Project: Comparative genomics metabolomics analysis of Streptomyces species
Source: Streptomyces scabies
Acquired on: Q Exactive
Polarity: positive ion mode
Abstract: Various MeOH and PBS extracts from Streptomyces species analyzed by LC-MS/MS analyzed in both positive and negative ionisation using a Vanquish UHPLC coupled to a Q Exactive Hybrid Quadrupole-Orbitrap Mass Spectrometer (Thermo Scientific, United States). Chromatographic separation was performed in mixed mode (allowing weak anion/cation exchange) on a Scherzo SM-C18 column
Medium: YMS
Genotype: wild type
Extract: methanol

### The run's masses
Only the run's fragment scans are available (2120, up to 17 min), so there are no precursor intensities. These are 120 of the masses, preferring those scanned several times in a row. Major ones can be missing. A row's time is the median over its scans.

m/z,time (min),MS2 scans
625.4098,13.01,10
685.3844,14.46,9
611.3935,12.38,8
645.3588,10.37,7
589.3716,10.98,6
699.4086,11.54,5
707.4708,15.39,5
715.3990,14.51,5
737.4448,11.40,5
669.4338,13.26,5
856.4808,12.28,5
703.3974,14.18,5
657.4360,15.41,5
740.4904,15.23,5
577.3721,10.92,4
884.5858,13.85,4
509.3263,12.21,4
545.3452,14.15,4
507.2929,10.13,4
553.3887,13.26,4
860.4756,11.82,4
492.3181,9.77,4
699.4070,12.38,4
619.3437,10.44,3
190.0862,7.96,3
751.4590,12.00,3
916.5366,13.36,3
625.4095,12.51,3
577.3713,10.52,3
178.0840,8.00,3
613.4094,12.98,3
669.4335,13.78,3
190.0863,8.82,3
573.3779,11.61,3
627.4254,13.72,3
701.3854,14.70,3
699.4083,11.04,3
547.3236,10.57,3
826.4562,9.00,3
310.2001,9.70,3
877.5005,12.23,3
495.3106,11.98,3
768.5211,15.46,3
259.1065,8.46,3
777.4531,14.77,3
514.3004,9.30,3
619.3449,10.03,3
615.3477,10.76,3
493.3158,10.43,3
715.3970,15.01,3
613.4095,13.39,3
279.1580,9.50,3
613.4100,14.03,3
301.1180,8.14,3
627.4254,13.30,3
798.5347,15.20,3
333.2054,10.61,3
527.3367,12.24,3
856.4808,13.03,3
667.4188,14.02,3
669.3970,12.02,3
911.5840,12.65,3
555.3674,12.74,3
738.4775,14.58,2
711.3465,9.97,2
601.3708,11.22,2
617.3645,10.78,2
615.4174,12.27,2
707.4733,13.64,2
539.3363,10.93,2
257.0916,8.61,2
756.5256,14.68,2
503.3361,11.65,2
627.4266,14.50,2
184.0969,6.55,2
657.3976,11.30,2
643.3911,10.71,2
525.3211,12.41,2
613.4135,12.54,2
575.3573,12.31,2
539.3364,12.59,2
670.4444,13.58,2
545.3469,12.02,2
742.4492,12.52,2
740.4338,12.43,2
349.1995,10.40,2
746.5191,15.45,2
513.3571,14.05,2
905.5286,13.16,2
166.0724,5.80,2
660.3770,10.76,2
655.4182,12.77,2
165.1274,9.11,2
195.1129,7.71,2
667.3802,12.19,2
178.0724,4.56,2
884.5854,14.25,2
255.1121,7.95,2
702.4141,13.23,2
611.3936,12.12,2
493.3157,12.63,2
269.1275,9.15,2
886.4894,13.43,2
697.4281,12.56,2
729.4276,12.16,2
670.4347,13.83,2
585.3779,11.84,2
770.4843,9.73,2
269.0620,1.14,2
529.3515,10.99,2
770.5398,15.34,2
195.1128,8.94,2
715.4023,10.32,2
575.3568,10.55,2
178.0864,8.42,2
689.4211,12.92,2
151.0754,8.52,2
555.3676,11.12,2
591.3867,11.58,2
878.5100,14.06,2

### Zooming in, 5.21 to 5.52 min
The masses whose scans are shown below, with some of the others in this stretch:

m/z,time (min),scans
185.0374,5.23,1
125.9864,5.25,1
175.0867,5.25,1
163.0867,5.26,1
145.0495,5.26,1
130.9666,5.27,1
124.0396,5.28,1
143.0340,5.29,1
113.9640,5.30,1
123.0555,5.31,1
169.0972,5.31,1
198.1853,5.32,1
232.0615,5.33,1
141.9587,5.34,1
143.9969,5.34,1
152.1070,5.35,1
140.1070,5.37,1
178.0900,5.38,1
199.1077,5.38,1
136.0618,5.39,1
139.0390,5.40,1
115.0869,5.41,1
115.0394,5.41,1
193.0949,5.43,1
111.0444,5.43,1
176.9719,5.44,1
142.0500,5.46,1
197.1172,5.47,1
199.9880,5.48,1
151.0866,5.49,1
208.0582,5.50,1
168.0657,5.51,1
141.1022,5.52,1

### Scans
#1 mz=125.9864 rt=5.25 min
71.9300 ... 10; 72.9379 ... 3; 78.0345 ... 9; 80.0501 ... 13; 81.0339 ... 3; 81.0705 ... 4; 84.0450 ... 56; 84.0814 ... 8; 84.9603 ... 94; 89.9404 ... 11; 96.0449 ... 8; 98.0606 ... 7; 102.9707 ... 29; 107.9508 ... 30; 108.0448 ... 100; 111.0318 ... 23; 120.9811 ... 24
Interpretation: Probably not a sample metabolite as such: calcium adduct ion, CaC3H4NO2+.

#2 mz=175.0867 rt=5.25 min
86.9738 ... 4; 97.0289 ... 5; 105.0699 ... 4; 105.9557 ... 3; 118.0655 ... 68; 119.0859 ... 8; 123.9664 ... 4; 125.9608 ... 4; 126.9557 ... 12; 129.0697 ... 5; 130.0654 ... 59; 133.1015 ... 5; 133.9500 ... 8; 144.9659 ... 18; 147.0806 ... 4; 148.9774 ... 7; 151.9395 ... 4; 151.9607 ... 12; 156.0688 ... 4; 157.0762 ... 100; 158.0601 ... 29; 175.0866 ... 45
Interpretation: Ion C10H11N2O+, likely [M+H]+ of C10H10N2O; structure open.
Possible structures for C10H10N2O [M+H]+ (probability):
- 2-amino-1-(1H-indol-3-yl)ethanone, NCC(=O)c1c[nH]c2ccccc12, p=0.33
- other, p=0.67
Annotated peaks:
- 175.0866 = C10H11N2O+ (precursor)
- 158.0601 = C10H8NO+
- 157.0762 = C10H9N2+
- 130.0654 = C9H8N+
- 119.0859 = C9H11+
- 118.0655 = C8H8N+

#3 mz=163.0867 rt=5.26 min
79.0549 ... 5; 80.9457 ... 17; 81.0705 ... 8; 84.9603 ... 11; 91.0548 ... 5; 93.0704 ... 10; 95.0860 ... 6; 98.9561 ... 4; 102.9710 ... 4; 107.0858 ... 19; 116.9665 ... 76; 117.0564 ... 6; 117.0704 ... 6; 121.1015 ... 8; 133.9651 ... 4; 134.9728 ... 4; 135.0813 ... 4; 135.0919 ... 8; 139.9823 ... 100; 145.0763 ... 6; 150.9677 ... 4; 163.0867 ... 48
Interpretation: Ion formula probably C9H11N2O+. Some main peaks are unassigned, so the spectrum may be mixed.

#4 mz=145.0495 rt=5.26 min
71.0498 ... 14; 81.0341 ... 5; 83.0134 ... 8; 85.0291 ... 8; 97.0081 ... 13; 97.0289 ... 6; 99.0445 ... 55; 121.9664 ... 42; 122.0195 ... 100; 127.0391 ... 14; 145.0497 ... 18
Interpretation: Ion formula C6H9O4+; adduct and structure open. Some main peaks are unassigned, so the spectrum may be mixed.

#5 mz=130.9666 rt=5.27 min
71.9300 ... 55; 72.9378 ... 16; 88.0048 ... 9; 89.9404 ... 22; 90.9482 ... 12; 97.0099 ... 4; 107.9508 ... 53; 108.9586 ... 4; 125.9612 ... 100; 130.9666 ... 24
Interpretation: Reads as inorganic or metal-containing ion.

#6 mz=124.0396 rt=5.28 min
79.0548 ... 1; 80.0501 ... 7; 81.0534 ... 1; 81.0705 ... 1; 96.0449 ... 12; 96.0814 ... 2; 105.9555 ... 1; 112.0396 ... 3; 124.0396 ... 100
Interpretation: Ion C6H6NO2+, likely [M+H]+ of C6H5NO2; structure open. Class: Pyridines and derivatives.
Possible structures for C6H5NO2 [M+H]+ (probability):
- nicotinic acid, O=C(O)c1cccnc1, p=0.30
- Isonicotinic acid, O=C(O)c1ccncc1, p=0.05
- 1,4-dihydrofuro[3,4-b]pyrrol-6-one, O=C1OCc2cc[nH]c21, p=0.05
- other, p=0.60
Annotated peaks:
- 124.0396 = C6H6NO2+ (precursor)
- 96.0449 = C5H6NO+
- 80.0501 = C5H6N+

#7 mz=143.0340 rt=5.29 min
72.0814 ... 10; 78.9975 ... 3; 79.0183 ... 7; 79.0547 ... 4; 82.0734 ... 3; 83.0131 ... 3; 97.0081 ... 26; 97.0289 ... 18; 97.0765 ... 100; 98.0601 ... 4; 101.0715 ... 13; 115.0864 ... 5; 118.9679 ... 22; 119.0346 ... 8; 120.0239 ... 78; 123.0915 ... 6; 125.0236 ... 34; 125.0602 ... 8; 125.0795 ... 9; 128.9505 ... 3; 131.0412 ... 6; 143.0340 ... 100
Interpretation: Ion formula C6H7O4+; adduct and structure open.

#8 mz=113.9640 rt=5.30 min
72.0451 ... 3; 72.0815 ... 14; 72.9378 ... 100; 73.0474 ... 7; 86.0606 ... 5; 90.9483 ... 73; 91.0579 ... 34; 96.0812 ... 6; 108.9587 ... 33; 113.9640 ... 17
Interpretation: Probably not a sample metabolite as such: iron adduct ion, FeC2H4NO+.

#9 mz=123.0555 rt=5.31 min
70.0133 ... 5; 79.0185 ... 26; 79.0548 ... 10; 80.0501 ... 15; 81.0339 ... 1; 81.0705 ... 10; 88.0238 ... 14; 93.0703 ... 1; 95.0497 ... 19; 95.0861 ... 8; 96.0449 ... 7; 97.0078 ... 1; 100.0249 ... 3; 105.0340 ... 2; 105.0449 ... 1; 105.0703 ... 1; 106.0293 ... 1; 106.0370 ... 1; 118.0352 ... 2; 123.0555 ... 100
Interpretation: Likely Nicotinamide, NC(=O)c1cccnc1 (C6H6N2O, [M+H]+).

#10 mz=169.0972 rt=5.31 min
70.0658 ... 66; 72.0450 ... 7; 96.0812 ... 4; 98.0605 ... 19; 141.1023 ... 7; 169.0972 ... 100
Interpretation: Likely Cyclo(-Ala-Pro), CC1N=C(O)C2CCCN2C1=O (C8H12N2O2, [M+H]+). Class: Carboxylic acids and derivatives.
Possible structures for C8H12N2O2 [M+H]+ (probability):
- Cyclo(-Ala-Pro), CC1N=C(O)C2CCCN2C1=O, p=0.71
- other, p=0.29
Annotated peaks:
- 169.0972 = C8H13N2O2+ (precursor)
- 141.1023 = C7H13N2O+
- 98.0605 = C5H8NO+
- 96.0812 = C6H10N+
- 72.0450 = C3H6NO+
- 70.0658 = C4H8N+ pyrrolinium (proline/pyrrolidine immonium)

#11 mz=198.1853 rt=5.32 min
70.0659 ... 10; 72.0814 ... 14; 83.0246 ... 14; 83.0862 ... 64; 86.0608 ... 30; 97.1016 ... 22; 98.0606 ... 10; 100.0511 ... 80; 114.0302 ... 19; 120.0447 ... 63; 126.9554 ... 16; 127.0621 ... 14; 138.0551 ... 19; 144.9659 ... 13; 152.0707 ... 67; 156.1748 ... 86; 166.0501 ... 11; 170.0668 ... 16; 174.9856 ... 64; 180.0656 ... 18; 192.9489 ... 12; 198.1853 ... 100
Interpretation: Ion C12H24NO+, likely [M+H]+ of C12H23NO; structure open.

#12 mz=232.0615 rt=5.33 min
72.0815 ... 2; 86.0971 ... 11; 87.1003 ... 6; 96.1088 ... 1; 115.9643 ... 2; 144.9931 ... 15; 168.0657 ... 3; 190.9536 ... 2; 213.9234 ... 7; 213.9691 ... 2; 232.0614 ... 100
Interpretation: Likely 3[N-Morpholino]propane sulfonic acid, O=S(=O)(O)CCCN1CCOCC1 (C7H15NO4S, [M+Na]+). This scan alone may not settle the call.
Possible structures for C7H15NO4S [M+Na]+ (probability):
- 3[N-Morpholino]propane sulfonic acid, O=S(=O)(O)CCCN1CCOCC1, p=0.81
- other, p=0.19
Annotated peaks:
- 232.0614 = C7H15NNaO4S+ (precursor)
- 144.9931 = C3H6NaO3S+
- 86.0971 = C5H12N+
- 72.0815 = C4H10N+

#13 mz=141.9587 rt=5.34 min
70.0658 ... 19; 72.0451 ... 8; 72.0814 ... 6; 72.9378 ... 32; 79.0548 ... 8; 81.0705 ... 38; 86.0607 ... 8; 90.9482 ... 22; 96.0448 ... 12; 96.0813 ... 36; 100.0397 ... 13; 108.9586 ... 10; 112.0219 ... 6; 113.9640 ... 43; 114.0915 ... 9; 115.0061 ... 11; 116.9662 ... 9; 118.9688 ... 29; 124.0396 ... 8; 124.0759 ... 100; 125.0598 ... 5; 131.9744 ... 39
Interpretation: Reads as inorganic or metal-containing ion. This scan alone may not settle the call.

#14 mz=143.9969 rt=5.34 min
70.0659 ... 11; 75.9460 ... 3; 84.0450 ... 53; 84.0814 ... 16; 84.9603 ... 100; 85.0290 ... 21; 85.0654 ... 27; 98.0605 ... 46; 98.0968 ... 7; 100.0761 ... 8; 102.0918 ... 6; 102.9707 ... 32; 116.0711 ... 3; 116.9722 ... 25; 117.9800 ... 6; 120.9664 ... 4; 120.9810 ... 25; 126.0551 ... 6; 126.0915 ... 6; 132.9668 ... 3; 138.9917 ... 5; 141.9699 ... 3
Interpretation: Reads as inorganic or metal-containing ion. This scan alone may not settle the call.

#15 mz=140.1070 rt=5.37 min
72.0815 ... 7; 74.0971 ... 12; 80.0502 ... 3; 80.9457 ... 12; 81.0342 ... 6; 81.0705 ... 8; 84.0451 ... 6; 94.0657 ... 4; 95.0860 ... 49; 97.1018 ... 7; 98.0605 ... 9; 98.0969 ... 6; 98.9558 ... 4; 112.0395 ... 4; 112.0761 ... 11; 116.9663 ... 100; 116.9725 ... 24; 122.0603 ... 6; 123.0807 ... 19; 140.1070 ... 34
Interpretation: Ion formula C8H14NO+; adduct and structure open.

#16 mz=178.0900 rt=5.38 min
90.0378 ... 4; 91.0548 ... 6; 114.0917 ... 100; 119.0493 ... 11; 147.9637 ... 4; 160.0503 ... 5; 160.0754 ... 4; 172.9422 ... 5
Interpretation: Ion formula probably C7H16NO2S+. This spectrum alone may not be enough to confirm it.
Annotated peaks:
- 114.0917 = C6H12NO+
- 91.0548 = C7H7+

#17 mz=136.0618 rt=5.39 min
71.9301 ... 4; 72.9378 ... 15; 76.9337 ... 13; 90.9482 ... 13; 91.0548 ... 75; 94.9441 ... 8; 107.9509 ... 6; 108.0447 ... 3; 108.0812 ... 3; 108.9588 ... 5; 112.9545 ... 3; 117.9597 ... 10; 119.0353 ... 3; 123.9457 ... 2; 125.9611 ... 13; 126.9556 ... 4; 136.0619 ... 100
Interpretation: Ion formula probably C5H6N5+.

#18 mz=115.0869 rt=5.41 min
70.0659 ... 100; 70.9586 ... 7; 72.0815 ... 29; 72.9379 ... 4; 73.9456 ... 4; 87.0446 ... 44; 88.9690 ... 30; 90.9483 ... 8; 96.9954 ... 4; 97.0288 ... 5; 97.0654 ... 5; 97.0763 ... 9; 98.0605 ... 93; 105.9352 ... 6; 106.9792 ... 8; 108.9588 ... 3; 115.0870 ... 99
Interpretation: Ion C5H11N2O+, likely [M+H]+ of C5H10N2O; structure open.
Possible structures for C5H10N2O [M+H]+ (probability):
- 1,3-diazepan-2-one, O=C1NCCCCN1, p=0.16
- pyrrolidine-1-carboxamide, NC(=O)N1CCCC1, p=0.08
- other, p=0.76
Annotated peaks:
- 115.0870 = C5H11N2O+ (precursor)
- 98.0605 = C5H8NO+
- 97.0763 = C5H9N2+
- 72.0815 = C4H10N+
- 70.0659 = C4H8N+

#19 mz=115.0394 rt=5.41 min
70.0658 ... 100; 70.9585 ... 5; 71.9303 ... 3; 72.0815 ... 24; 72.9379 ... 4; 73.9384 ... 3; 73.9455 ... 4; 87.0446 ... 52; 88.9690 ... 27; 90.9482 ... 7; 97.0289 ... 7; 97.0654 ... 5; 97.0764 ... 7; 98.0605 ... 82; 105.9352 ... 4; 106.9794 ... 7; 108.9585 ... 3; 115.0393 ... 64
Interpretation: Losses from the precursor: CO to 87.0446. Fragments with one fitting formula: 97.0289 C5H5O2+, 87.0446 C4H7O2+.

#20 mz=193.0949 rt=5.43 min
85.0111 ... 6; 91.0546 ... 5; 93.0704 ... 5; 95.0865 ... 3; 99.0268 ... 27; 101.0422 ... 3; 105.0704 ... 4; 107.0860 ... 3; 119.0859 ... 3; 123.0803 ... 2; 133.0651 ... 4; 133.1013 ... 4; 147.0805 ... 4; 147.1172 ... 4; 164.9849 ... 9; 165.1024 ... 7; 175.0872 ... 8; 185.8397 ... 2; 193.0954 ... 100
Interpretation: Fragments with one fitting formula: 123.0803 C8H11O+, 93.0704 C7H9+.

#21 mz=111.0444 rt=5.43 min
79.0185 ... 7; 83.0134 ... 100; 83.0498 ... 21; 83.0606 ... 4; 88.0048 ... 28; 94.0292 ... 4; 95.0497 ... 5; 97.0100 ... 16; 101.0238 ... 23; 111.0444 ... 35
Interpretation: Ion formula probably C6H7O2+.
Annotated peaks:
- 111.0444 = C6H7O2+ (precursor)
- 83.0498 = C5H7O+
- 83.0134 = C4H3O2+
- 79.0185 = C5H3O+

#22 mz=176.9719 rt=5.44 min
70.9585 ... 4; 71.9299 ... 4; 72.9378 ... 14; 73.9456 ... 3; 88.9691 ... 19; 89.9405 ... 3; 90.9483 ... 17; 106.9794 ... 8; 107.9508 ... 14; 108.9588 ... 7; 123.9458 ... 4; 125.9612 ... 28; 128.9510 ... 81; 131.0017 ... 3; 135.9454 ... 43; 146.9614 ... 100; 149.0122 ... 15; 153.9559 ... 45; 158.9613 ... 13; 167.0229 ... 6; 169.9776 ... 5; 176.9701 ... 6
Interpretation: Reads as inorganic or metal-containing ion.

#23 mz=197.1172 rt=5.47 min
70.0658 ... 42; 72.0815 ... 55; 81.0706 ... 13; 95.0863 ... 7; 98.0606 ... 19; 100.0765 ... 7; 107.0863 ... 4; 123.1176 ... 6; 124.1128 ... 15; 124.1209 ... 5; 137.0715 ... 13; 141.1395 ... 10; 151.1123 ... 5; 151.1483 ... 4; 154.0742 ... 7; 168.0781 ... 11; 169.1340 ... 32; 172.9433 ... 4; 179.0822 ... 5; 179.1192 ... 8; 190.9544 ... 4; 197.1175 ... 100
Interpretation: Losses from the precursor: C2H2O3 to 123.1176. Fragments with one fitting formula: 151.1123 C10H15O+, 137.0715 C7H9N2O+, 124.1128 C8H14N+.

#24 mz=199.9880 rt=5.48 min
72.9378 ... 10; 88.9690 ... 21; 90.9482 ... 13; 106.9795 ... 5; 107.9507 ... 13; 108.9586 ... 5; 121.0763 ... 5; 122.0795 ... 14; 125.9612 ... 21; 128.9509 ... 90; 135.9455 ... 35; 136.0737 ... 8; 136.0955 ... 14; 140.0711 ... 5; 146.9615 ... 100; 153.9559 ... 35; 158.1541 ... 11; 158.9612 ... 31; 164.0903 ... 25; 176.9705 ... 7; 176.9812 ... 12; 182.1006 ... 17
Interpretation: Reads as inorganic or metal-containing ion.

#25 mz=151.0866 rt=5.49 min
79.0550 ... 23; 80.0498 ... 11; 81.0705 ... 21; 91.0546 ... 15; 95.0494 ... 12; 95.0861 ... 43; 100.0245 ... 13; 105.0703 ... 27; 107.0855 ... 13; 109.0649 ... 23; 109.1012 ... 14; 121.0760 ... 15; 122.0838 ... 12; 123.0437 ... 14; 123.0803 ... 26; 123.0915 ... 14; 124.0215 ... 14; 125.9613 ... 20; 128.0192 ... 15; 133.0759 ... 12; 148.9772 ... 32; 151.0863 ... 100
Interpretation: Ion formula C8H11N2O+; adduct and structure open.

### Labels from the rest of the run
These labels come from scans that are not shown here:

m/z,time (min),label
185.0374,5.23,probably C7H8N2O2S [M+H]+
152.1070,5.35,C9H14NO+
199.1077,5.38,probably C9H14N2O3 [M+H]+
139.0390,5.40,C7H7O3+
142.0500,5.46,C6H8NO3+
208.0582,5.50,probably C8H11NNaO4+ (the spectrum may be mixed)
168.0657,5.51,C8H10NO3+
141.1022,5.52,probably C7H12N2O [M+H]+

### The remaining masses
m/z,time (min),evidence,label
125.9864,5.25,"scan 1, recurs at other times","probably a calcium adduct ion (perhaps background, or a peak's tail)"
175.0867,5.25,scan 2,probably C10H10N2O [M+H]+
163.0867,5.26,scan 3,tentatively C9H11N2O+ (the spectrum may be mixed)
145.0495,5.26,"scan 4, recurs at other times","probably C6H9O4+ (the spectrum may be mixed) (perhaps background, or a peak's tail)"
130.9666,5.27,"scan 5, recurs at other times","probably an inorganic or metal-containing ion (perhaps background, or a peak's tail)"
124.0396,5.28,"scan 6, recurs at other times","probably C6H5NO2 [M+H]+ (perhaps background, or a peak's tail)"
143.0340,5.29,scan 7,probably C6H7O4+
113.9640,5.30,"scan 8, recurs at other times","probably an iron adduct ion (perhaps background, or a peak's tail)"
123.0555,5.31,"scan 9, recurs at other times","likely Nicotinamide, C6H6N2O [M+H]+ (perhaps background, or a peak's tail)"
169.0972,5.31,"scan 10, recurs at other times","likely Cyclo(-Ala-Pro), C8H12N2O2 [M+H]+ (perhaps background, or a peak's tail)"
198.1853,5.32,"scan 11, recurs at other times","probably C12H23NO [M+H]+ (perhaps background, or a peak's tail)"
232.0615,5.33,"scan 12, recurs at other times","likely 3[N-Morpholino]propane sulfonic acid, C7H15NO4S [M+Na]+, usually a lab contaminant (perhaps background, or a peak's tail)"
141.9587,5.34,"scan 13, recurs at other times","probably an inorganic or metal-containing ion (perhaps background, or a peak's tail)"
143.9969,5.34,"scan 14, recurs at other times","probably an inorganic or metal-containing ion (perhaps background, or a peak's tail)"
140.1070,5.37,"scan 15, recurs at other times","probably C8H14NO+ (perhaps background, or a peak's tail)"
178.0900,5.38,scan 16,tentatively C7H16NO2S+
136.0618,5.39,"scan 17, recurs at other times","tentatively C5H6N5+ (perhaps background, or a peak's tail)"
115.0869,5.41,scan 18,probably C5H10N2O [M+H]+
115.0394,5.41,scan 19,unassigned
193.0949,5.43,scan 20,unassigned
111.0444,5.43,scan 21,tentatively C6H7O2+
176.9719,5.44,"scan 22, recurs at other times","probably an inorganic or metal-containing ion (perhaps background, or a peak's tail)"
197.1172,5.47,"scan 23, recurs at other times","unassigned (perhaps background, or a peak's tail)"
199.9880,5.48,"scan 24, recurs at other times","probably an inorganic or metal-containing ion (perhaps background, or a peak's tail)"
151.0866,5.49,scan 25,probably C8H11N2O+